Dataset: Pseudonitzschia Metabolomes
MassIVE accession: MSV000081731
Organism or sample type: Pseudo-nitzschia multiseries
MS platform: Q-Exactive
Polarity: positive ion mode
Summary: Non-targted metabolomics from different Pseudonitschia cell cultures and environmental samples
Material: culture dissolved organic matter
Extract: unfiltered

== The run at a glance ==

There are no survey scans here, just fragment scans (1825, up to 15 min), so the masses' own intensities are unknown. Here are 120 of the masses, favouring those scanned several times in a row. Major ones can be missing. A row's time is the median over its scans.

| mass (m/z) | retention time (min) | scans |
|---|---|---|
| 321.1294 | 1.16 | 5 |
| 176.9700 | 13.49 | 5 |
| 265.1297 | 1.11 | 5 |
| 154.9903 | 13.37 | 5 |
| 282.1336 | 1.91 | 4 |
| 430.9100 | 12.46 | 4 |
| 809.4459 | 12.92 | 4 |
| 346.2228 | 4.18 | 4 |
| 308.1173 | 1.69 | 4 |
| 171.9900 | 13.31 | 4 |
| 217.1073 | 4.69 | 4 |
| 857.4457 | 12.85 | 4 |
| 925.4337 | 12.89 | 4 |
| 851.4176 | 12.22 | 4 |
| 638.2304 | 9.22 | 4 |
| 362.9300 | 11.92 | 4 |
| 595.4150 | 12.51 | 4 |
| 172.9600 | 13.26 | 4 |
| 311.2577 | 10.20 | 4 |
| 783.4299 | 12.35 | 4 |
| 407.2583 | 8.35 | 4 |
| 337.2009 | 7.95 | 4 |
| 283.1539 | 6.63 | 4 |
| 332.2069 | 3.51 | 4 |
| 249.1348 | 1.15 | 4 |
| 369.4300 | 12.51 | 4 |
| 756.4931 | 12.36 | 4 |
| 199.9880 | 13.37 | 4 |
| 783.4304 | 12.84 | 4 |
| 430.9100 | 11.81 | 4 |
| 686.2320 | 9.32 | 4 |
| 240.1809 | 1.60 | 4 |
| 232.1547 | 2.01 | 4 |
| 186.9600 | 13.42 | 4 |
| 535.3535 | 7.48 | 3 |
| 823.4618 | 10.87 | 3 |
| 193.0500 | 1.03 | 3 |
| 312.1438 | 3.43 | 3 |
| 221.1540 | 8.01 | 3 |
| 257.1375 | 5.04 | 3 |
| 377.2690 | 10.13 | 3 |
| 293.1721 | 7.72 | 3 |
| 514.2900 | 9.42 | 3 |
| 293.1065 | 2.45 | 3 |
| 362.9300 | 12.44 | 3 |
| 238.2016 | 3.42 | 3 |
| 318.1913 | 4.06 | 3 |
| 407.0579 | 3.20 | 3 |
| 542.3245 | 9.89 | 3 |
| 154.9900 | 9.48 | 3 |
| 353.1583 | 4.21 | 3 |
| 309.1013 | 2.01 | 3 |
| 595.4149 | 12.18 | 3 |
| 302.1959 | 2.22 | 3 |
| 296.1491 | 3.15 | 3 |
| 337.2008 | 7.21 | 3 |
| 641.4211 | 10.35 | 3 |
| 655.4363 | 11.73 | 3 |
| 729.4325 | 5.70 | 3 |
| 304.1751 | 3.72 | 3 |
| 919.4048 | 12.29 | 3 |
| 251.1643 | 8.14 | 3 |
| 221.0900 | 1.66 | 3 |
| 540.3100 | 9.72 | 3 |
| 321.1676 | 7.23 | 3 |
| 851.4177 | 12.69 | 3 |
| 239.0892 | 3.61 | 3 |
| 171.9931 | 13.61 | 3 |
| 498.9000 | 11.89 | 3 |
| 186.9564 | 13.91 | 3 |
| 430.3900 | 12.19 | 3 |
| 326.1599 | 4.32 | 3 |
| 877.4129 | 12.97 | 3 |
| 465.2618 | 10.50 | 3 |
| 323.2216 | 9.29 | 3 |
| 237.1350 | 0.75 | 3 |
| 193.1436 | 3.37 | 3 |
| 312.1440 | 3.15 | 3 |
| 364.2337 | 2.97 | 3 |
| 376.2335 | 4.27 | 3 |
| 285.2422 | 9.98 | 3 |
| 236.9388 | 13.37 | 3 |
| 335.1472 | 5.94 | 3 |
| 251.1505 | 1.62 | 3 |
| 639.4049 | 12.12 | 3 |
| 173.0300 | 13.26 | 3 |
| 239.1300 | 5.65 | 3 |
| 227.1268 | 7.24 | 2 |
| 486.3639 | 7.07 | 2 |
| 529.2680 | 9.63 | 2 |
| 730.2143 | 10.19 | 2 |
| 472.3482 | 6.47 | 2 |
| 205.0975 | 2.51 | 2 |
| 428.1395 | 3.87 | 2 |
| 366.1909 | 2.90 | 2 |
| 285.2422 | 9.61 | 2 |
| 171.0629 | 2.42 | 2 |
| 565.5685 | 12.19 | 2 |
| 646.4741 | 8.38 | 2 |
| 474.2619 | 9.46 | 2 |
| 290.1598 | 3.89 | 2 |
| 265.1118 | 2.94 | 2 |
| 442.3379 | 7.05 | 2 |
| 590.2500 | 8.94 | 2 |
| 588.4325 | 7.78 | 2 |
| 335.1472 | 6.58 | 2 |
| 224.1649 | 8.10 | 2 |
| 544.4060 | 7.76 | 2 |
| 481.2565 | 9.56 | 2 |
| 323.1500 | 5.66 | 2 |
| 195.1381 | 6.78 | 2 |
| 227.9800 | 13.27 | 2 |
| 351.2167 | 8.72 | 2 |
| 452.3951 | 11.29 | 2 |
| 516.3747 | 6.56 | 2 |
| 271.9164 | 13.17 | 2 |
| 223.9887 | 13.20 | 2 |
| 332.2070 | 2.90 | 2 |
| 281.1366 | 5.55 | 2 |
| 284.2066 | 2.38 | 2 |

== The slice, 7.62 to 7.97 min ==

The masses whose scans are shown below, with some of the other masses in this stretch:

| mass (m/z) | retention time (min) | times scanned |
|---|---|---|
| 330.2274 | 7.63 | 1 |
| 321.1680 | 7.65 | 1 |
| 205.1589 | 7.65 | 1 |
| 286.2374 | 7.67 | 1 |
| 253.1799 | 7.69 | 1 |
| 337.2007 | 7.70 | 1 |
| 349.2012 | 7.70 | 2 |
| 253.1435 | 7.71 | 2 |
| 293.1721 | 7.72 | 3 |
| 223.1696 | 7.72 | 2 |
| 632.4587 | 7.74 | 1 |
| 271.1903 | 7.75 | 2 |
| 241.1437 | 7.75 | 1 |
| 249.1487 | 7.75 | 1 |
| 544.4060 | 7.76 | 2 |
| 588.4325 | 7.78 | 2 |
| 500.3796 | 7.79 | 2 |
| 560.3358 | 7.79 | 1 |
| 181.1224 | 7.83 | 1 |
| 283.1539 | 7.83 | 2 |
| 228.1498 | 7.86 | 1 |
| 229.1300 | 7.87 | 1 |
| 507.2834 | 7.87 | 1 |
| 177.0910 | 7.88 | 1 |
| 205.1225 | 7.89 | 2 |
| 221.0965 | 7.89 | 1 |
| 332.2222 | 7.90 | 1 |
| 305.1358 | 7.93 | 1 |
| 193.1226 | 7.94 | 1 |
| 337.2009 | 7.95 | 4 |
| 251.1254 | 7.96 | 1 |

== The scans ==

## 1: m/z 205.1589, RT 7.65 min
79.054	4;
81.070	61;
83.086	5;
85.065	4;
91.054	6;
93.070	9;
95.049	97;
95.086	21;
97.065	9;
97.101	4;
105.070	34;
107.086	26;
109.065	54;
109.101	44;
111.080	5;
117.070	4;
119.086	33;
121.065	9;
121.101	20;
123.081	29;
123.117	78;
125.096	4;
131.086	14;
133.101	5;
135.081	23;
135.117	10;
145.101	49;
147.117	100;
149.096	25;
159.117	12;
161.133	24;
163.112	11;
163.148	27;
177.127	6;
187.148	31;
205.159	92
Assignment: The ion is C14H21O+. Estimated probability 1.00.
Peak assignments:
- 205.159 C14H21O+ precursor
- 187.148 C14H19+ (H2O lost)
- 177.127 C12H17O+ (C2H4 lost)
- 163.148 C12H19+ (C2H2O lost)
- 163.112 C11H15O+ (C3H6 lost)
- 161.133 C12H17+ (C2H4O lost)
- 159.117 C12H15+ (C2H6O lost)
- 149.096 C10H13O+ (C4H8 lost)
- 147.117 C11H15+ (C3H6O lost)
- 145.101 C11H13+ (C3H8O lost)
- 135.117 C10H15+ (C4H6O lost)
- 135.081 C9H11O+ (C5H10 lost)
- 133.101 C10H13+ (C4H8O lost)
- 131.086 C10H11+ (C4H10O lost)
- 125.096 C8H13O+ (C6H8 lost)
- 123.117 C9H15+ (C5H6O lost)
- 123.081 C8H11O+ (C6H10 lost)
- 121.101 C9H13+ (C5H8O lost)
- 121.065 C8H9O+ (C6H12 lost)
- 119.086 C9H11+ (C5H10O lost)
- 111.080 C7H11O+ (C7H10 lost)
- 109.101 C8H13+ (C6H8O lost)
- 109.065 C7H9O+ (C7H12 lost)
- 107.086 C8H11+ (C6H10O lost)
- 105.070 C8H9+ (C6H12O lost)
- 97.065 C6H9O+ (C8H12 lost)
- 95.086 C7H11+ (C7H10O lost)
- 95.049 C6H7O+ (C8H14 lost)
- 93.070 C7H9+ (C7H12O lost)
- 91.054 C7H7+ (C7H14O lost)
- 85.065 C5H9O+ (C9H12 lost)
- 83.086 C6H11+ (C8H10O lost)
- 81.070 C6H9+ (C8H12O lost)
- 79.054 C6H7+ (C8H14O lost)

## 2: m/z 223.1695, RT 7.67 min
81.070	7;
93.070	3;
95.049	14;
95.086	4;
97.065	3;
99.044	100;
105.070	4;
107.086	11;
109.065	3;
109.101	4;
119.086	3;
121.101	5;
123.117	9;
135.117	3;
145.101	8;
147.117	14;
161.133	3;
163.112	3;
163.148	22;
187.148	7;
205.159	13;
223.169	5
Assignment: The ion is C14H23O2+. Estimated probability 1.00.
Peak assignments:
- 223.169 C14H23O2+ precursor
- 205.159 C14H21O+ (H2O lost)
- 187.148 C14H19+ (2 H2O lost)
- 163.148 C12H19+ (C2H4O2 lost)
- 147.117 C11H15+ (C3H8O2 lost)
- 145.101 C11H13+
- 123.117 C9H15+ (C5H8O2 lost)
- 121.101 C9H13+ (C5H10O2 lost)
- 109.101 C8H13+ (C6H10O2 lost)
- 107.086 C8H11+ (C6H12O2 lost)
- 99.044 C5H7O2+ (C9H16 lost)
- 95.049 C6H7O+ (C8H16O lost)
- 81.070 C6H9+ (C8H14O2 lost)

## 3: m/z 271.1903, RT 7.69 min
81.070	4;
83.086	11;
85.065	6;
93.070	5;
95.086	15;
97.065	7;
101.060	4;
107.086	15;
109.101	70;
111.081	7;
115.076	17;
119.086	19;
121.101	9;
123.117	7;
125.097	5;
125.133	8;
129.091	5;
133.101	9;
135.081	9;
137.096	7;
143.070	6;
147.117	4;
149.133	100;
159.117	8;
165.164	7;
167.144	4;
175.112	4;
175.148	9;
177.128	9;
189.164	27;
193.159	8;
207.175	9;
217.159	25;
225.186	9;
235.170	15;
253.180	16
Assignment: Likely formula C15H26O4 ([M+H]+, ion C15H27O4+). Estimated probability 0.92.
Peak assignments:
- 253.180 C15H25O3+ (H2O lost)
- 235.170 C15H23O2+ (2 H2O lost)
- 225.186 C14H25O2+ (CH2O2 lost)
- 217.159 C15H21O+ (3 H2O lost)
- 207.175 C14H23O+ (CH2O2 + H2O lost)
- 193.159 C13H21O+ (C2H6O3 lost)
- 189.164 C14H21+
- 177.128 C12H17O+
- 175.148 C13H19+
- 175.112 C12H15O+
- 165.164 C12H21+ (C3H6O4 lost)
- 159.117 C12H15+
- 149.133 C11H17+ (C4H10O4 lost)
- 147.117 C11H15+
- 143.070 C7H11O3+ (C8H16O lost)
- 137.096 C9H13O+ (C6H14O3 lost)
- 135.081 C9H11O+
- 133.101 C10H13+
- 129.091 C7H13O2+ (C8H14O2 lost)
- 125.133 C9H17+ (C6H10O4 lost)
- 125.097 C8H13O+ (C7H14O3 lost)
- 123.117 C9H15+ (C6H12O4 lost)
- 121.101 C9H13+ (C6H14O4 lost)
- 119.086 C9H11+
- 115.076 C6H11O2+ (C9H16O2 lost)
- 111.081 C7H11O+ (C8H16O3 lost)
- 109.101 C8H13+ (C7H14O4 lost)
- 107.086 C8H11+ (C7H16O4 lost)
- 101.060 C5H9O2+ (C10H18O2 lost)
- 97.065 C6H9O+ (C9H18O3 lost)
- 95.086 C7H11+ (C8H16O4 lost)
- 93.070 C7H9+ (C8H18O4 lost)
- 85.065 C5H9O+ (C10H18O3 lost)
- 83.086 C6H11+ (C9H16O4 lost)
- 81.070 C6H9+ (C9H18O4 lost)

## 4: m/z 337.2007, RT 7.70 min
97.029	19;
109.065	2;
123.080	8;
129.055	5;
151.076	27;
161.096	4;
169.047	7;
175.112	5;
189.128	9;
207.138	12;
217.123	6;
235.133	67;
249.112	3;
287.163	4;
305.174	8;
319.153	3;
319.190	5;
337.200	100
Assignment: Likely formula C19H28O5 ([M+H]+, ion C19H29O5+). Estimated probability 0.82.
Peak assignments:
- 337.200 C19H29O5+ precursor
- 319.190 C19H27O4+ (H2O lost)
- 249.112 C14H17O4+ (C5H12O lost)
- 235.133 C14H19O3+ (C5H10O2 lost)
- 217.123 C14H17O2+ (C5H12O3 lost)
- 207.138 C13H19O2+ (C6H10O3 lost)
- 189.128 C13H17O+ (C6H12O4 lost)
- 175.112 C12H15O+ (C7H14O4 lost)
- 161.096 C11H13O+ (C8H16O4 lost)
- 151.076 C9H11O2+ (C10H18O3 lost)
- 129.055 C6H9O3+
- 123.080 C8H11O+
- 97.029 C5H5O2+

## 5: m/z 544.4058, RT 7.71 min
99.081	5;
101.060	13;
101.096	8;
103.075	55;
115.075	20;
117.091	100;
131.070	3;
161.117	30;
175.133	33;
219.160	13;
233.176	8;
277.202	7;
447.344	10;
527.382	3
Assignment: Likely formula C26H54O10 ([M+NH4]+, ion C26H58NO10+). Estimated probability 0.99.
Candidates for C26H54O10 [M+NH4]+, with the chance of each:
- CC(O)COC(C)COC(C)COC(C)COC(C)COC(C)COC(C)COC(C)COCCO (in silico): 15%
- CCOCC(O)COC(C)COC(C)COC(C)COC(C)COC(C)COC(C)COC(C)CO: 5%
- CC(CO)OCC(C)OCC(C)OCC(C)OCC(C)OCC(C)OCC(C)OCC(C)OCCO (in silico): 5%
- none of these: 75%
Peak assignments:
- 277.202 C14H29O5+
- 233.176 C12H25O4+
- 219.160 C11H23O4+
- 175.133 C9H19O3+
- 161.117 C8H17O3+
- 117.091 C6H13O2+
- 115.075 C6H11O2+
- 103.075 C5H11O2+
- 101.096 C6H13O+
- 101.060 C5H9O2+
- 99.081 C6H11O+

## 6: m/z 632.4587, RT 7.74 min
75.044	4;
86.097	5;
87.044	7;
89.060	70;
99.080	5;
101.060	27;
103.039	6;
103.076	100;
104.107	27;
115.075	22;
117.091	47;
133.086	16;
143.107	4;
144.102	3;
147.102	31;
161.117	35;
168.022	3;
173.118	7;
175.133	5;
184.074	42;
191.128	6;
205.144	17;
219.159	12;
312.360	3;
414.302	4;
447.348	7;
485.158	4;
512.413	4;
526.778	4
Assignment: Small ions: 173.118 C9H17O3+, 161.117 C8H17O3+, 147.102 C7H15O3+, 133.086 C6H13O3+, 117.091 C6H13O2+, 115.075 C6H11O2+, 104.107 C5H14NO+, 103.076 C5H11O2+, 103.039 C4H7O3+, 101.060 C5H9O2+, 99.080 C6H11O+, 89.060 C4H9O2+, 87.044 C4H7O2+, 86.097 C5H12N+. Often a marker: 133.086 (polyethylene glycol unit), 104.107 (choline), 89.060 (polyethylene glycol unit); isomers are possible.

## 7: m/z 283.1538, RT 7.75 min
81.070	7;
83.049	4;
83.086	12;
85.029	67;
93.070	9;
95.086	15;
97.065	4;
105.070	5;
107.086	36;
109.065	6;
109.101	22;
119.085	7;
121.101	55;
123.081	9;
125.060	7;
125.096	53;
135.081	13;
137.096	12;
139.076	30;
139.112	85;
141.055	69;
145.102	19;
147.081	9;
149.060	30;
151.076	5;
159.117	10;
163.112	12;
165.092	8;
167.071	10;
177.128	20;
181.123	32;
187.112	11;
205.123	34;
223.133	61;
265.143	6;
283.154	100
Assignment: The ion is C15H23O5+. Estimated probability 1.00.
Peak assignments:
- 283.154 C15H23O5+ precursor
- 265.143 C15H21O4+ (H2O lost)
- 223.133 C13H19O3+ (C2H4O2 lost)
- 205.123 C13H17O2+ (C2H6O3 lost)
- 187.112 C13H15O+
- 181.123 C11H17O2+ (C4H6O3 lost)
- 177.128 C12H17O+ (C3H6O4 lost)
- 167.071 C9H11O3+ (C6H12O2 lost)
- 165.092 C10H13O2+ (C5H10O3 lost)
- 163.112 C11H15O+ (C4H8O4 lost)
- 159.117 C12H15+ (C3H8O5 lost)
- 151.076 C9H11O2+ (C6H12O3 lost)
- 149.060 C9H9O2+ (C6H14O3 lost)
- 147.081 C10H11O+ (C5H12O4 lost)
- 145.102 C11H13+ (C4H10O5 lost)
- 141.055 C7H9O3+ (C8H14O2 lost)
- 139.112 C9H15O+ (C6H8O4 lost)
- 139.076 C8H11O2+ (C7H12O3 lost)
- 137.096 C9H13O+ (C6H10O4 lost)
- 135.081 C9H11O+ (C6H12O4 lost)
- 125.096 C8H13O+ (C7H10O4 lost)
- 125.060 C7H9O2+ (C8H14O3 lost)
- 123.081 C8H11O+ (C7H12O4 lost)
- 121.101 C9H13+ (C6H10O5 lost)
- 119.085 C9H11+ (C6H12O5 lost)
- 109.101 C8H13+ (C7H10O5 lost)
- 109.065 C7H9O+ (C8H14O4 lost)
- 107.086 C8H11+ (C7H12O5 lost)
- 105.070 C8H9+ (C7H14O5 lost)
- 97.065 C6H9O+ (C9H14O4 lost)
- 95.086 C7H11+ (C8H12O5 lost)
- 93.070 C7H9+ (C8H14O5 lost)
- 85.029 C4H5O2+ (C11H18O3 lost)
- 83.086 C6H11+
- 83.049 C5H7O+
- 81.070 C6H9+

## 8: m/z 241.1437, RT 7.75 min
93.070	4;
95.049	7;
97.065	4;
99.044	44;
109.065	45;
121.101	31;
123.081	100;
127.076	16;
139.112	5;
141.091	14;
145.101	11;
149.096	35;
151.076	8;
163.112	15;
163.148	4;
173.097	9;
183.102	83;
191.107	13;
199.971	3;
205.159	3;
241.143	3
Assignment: The ion is C13H21O4+. Estimated probability 1.00.
Peak assignments:
- 241.143 C13H21O4+ precursor
- 191.107 C12H15O2+
- 183.102 C10H15O3+ (C3H6O lost)
- 173.097 C12H13O+
- 163.112 C11H15O+ (C2H6O3 lost)
- 151.076 C9H11O2+ (C4H10O2 lost)
- 149.096 C10H13O+ (C3H8O3 lost)
- 145.101 C11H13+
- 141.091 C8H13O2+ (C5H8O2 lost)
- 139.112 C9H15O+ (C4H6O3 lost)
- 127.076 C7H11O2+ (C6H10O2 lost)
- 123.081 C8H11O+ (C5H10O3 lost)
- 121.101 C9H13+ (C4H8O4 lost)
- 109.065 C7H9O+ (C6H12O3 lost)
- 99.044 C5H7O2+ (C8H14O2 lost)
- 95.049 C6H7O+ (C7H14O3 lost)

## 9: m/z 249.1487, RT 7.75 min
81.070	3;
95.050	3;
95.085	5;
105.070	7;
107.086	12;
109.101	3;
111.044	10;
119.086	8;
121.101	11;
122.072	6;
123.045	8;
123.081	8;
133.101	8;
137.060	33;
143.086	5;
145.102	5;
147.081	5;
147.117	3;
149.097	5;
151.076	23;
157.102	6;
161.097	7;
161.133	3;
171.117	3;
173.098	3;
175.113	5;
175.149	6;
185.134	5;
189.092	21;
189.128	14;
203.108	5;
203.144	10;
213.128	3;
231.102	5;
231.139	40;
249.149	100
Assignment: Likely formula C15H20O3 ([M+H]+, ion C15H21O3+). Estimated probability 0.95.
Peak assignments:
- 249.149 C15H21O3+ precursor
- 231.139 C15H19O2+ (H2O lost)
- 213.128 C15H17O+ (2 H2O lost)
- 203.144 C14H19O+ (CH2O2 lost)
- 203.108 C13H15O2+ (C2H6O lost)
- 189.128 C13H17O+ (C2H4O2 lost)
- 189.092 C12H13O2+ (C3H8O lost)
- 185.134 C14H17+ (CH2O2 + H2O lost)
- 175.149 C13H19+ (C2H2O3 lost)
- 175.113 C12H15O+ (C3H6O2 lost)
- 171.117 C13H15+ (C2H6O3 lost)
- 161.133 C12H17+ (C3H4O3 lost)
- 161.097 C11H13O+ (C4H8O2 lost)
- 157.102 C12H13+ (C3H8O3 lost)
- 151.076 C9H11O2+ (C6H10O lost)
- 149.097 C10H13O+ (C5H8O2 lost)
- 147.117 C11H15+ (C4H6O3 lost)
- 147.081 C10H11O+ (C5H10O2 lost)
- 145.102 C11H13+ (C4H8O3 lost)
- 143.086 C11H11+ (C4H10O3 lost)
- 137.060 C8H9O2+ (C7H12O lost)
- 133.101 C10H13+ (C5H8O3 lost)
- 123.081 C8H11O+ (C7H10O2 lost)
- 123.045 C7H7O2+ (C8H14O lost)
- 121.101 C9H13+ (C6H8O3 lost)
- 119.086 C9H11+ (C6H10O3 lost)
- 111.044 C6H7O2+ (C9H14O lost)
- 109.101 C8H13+ (C7H8O3 lost)
- 107.086 C8H11+ (C7H10O3 lost)
- 105.070 C8H9+ (C7H12O3 lost)
- 95.085 C7H11+ (C8H10O3 lost)
- 95.050 C6H7O+ (C9H14O2 lost)
- 81.070 C6H9+ (C9H12O3 lost)

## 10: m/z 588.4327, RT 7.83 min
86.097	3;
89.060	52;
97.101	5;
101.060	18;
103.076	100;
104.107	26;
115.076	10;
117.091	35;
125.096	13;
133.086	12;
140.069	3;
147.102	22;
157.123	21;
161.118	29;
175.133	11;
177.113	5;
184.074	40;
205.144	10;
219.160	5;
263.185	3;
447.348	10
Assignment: Small ions: 161.118 C8H17O3+, 157.123 C9H17O2+, 147.102 C7H15O3+, 133.086 C6H13O3+, 125.096 C8H13O+, 117.091 C6H13O2+, 115.076 C6H11O2+, 104.107 C5H14NO+, 103.076 C5H11O2+, 101.060 C5H9O2+, 89.060 C4H9O2+. Often a marker: 104.107 (choline), 89.060 (polyethylene glycol unit); isomers are possible.

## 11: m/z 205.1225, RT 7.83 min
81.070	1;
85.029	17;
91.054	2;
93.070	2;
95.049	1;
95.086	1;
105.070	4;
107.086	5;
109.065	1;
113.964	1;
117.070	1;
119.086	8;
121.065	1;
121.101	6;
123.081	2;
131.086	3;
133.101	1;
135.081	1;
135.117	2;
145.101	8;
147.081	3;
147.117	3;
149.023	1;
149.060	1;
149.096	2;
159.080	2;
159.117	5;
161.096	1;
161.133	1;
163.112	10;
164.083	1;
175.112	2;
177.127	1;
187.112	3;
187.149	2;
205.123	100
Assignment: The ion is C13H17O2+. Estimated probability 1.00.
Peak assignments:
- 205.123 C13H17O2+ precursor
- 187.112 C13H15O+ (H2O lost)
- 175.112 C12H15O+ (CH2O lost)
- 163.112 C11H15O+ (C2H2O lost)
- 161.133 C12H17+ (CO2 lost)
- 161.096 C11H13O+ (C2H4O lost)
- 159.117 C12H15+ (CH2O2 lost)
- 159.080 C11H11O+ (C2H6O lost)
- 149.096 C10H13O+ (C3H4O lost)
- 147.117 C11H15+ (C2H2O2 lost)
- 147.081 C10H11O+ (C3H6O lost)
- 145.101 C11H13+ (C2H4O2 lost)
- 135.117 C10H15+ (C3H2O2 lost)
- 133.101 C10H13+ (C3H4O2 lost)
- 131.086 C10H11+ (C3H6O2 lost)
- 123.081 C8H11O+ (C5H6O lost)
- 121.101 C9H13+ (C4H4O2 lost)
- 121.065 C8H9O+ (C5H8O lost)
- 119.086 C9H11+ (C4H6O2 lost)
- 109.065 C7H9O+ (C6H8O lost)
- 107.086 C8H11+ (C5H6O2 lost)
- 105.070 C8H9+ (C5H8O2 lost)
- 93.070 C7H9+ (C6H8O2 lost)
- 91.054 C7H7+ (C6H10O2 lost)
- 85.029 C4H5O2+ (C9H12 lost)
- 81.070 C6H9+ (C7H8O2 lost)

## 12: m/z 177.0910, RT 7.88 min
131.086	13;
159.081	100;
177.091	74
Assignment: Likely formula C11H12O2 ([M+H]+, ion C11H13O2+). Estimated probability 0.77.
Peak assignments:
- 177.091 C11H13O2+ precursor
- 159.081 C11H11O+ (H2O lost)
- 131.086 C10H11+ (CH2O2 lost)

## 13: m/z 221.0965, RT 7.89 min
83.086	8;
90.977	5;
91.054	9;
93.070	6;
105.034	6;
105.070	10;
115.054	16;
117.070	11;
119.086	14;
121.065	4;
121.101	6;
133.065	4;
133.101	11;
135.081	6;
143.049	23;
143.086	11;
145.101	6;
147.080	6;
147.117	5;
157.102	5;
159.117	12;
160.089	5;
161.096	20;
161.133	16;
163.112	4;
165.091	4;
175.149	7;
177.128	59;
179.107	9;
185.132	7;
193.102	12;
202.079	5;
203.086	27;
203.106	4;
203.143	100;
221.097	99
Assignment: Likely formula C16H12O ([M+H]+, ion C16H13O+).

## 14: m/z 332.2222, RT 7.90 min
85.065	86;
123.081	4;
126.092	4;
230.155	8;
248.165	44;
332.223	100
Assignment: The ion is C20H30NO3+. Estimated probability 1.00.
Peak assignments:
- 332.223 C20H30NO3+ precursor
- 248.165 C15H22NO2+ (C5H8O lost)
- 230.155 C15H20NO+ (C5H10O2 lost)
- 126.092 C7H12NO+
- 123.081 C8H11O+
- 85.065 C5H9O+

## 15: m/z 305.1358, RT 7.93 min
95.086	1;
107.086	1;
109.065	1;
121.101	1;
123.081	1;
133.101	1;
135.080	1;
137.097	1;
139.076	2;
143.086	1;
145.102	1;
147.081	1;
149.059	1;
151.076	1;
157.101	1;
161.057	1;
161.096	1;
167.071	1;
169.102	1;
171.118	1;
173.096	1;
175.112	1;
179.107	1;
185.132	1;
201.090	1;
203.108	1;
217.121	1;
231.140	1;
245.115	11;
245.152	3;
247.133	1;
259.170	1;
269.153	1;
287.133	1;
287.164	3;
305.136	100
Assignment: Likely formula C15H22O5 ([M+Na]+, ion C15H22NaO5+). Estimated probability 0.84.
Peak assignments:
- 305.136 C15H22NaO5+ precursor
- 247.133 C15H19O3+
- 245.115 C13H18NaO3+ (C2H4O2 lost)
- 203.108 C13H15O2+
- 185.132 C14H17+
- 179.107 C11H15O2+ (C4H7NaO3 lost)
- 175.112 C12H15O+ (C3H7NaO4 lost)
- 173.096 C12H13O+
- 171.118 C13H15+
- 169.102 C13H13+
- 167.071 C9H11O3+ (C6H11NaO2 lost)
- 161.096 C11H13O+ (C4H9NaO4 lost)
- 161.057 C8H10NaO2+ (C7H12O3 lost)
- 157.101 C12H13+
- 151.076 C9H11O2+ (C6H11NaO3 lost)
- 149.059 C9H9O2+ (C6H13NaO3 lost)
- 147.081 C10H11O+ (C5H11NaO4 lost)
- 145.102 C11H13+ (C4H9NaO5 lost)
- 143.086 C11H11+
- 139.076 C8H11O2+ (C7H11NaO3 lost)
- 137.097 C9H13O+ (C6H9NaO4 lost)
- 135.080 C9H11O+ (C6H11NaO4 lost)
- 133.101 C10H13+ (C5H9NaO5 lost)
- 123.081 C8H11O+ (C7H11NaO4 lost)
- 121.101 C9H13+ (C6H9NaO5 lost)
- 109.065 C7H9O+ (C8H13NaO4 lost)
- 107.086 C8H11+ (C7H11NaO5 lost)
- 95.086 C7H11+

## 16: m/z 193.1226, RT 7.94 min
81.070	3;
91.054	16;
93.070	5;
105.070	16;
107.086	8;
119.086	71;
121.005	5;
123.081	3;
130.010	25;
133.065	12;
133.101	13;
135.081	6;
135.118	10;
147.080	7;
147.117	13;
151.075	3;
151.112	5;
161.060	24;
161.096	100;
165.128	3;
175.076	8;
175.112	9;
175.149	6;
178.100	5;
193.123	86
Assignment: The ion is C12H17O2+. Estimated probability 1.00.
Peak assignments:
- 193.123 C12H17O2+ precursor
- 175.112 C12H15O+ (H2O lost)
- 161.096 C11H13O+ (CH4O lost)
- 151.112 C10H15O+ (C2H2O lost)
- 147.117 C11H15+ (CH2O2 lost)
- 147.080 C10H11O+ (C2H6O lost)
- 135.118 C10H15+ (C2H2O2 lost)
- 135.081 C9H11O+ (C3H6O lost)
- 133.101 C10H13+ (C2H4O2 lost)
- 133.065 C9H9O+ (C3H8O lost)
- 119.086 C9H11+ (C3H6O2 lost)
- 107.086 C8H11+ (C4H6O2 lost)
- 105.070 C8H9+ (C4H8O2 lost)
- 93.070 C7H9+ (C5H8O2 lost)
- 91.054 C7H7+ (C5H10O2 lost)

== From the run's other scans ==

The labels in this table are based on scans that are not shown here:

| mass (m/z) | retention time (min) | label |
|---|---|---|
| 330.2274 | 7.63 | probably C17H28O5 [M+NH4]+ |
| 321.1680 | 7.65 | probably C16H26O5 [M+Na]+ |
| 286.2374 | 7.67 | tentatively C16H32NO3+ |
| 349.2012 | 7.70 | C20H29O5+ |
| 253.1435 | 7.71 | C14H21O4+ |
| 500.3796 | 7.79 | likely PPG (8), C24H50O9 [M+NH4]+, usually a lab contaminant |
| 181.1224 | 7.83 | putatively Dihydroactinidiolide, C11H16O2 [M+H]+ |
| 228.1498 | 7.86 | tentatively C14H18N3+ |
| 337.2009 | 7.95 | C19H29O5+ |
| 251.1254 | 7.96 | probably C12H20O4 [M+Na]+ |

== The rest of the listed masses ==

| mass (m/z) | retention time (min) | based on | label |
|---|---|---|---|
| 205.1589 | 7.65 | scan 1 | C14H21O+ |
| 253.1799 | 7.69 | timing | probably [M+H-H2O]+ of the molecule that gives 271.1903 (C15H26O4) |
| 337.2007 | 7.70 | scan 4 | probably C19H28O5 [M+H]+ |
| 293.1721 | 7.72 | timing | probably [M+Na]+ of the molecule that gives 271.1903 (C15H26O4) |
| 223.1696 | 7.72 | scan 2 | C14H23O2+ |
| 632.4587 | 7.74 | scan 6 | no label |
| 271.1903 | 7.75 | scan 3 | probably C15H26O4 [M+H]+ |
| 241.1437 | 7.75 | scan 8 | C13H21O4+ |
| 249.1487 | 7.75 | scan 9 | probably C15H20O3 [M+H]+ |
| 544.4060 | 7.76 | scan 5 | probably C26H54O10 [M+NH4]+ |
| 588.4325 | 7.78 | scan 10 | no label |
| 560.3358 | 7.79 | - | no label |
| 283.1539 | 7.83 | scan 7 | C15H23O5+ |
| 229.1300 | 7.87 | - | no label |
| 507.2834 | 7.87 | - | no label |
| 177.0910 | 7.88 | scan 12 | probably C11H12O2 [M+H]+ |
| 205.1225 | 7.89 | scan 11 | C13H17O2+ |
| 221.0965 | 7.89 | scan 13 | probably C16H12O [M+H]+ |
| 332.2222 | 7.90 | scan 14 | C20H30NO3+ |
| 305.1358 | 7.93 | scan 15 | probably C15H22O5 [M+Na]+ |
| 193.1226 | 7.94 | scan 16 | C12H17O2+ |

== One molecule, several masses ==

- At 7.75 min, 3 masses probably come from one molecule, C15H26O4: 271.1903 [M+H]+, 293.1721 [M+Na]+ and 253.1799 [M+H-H2O]+.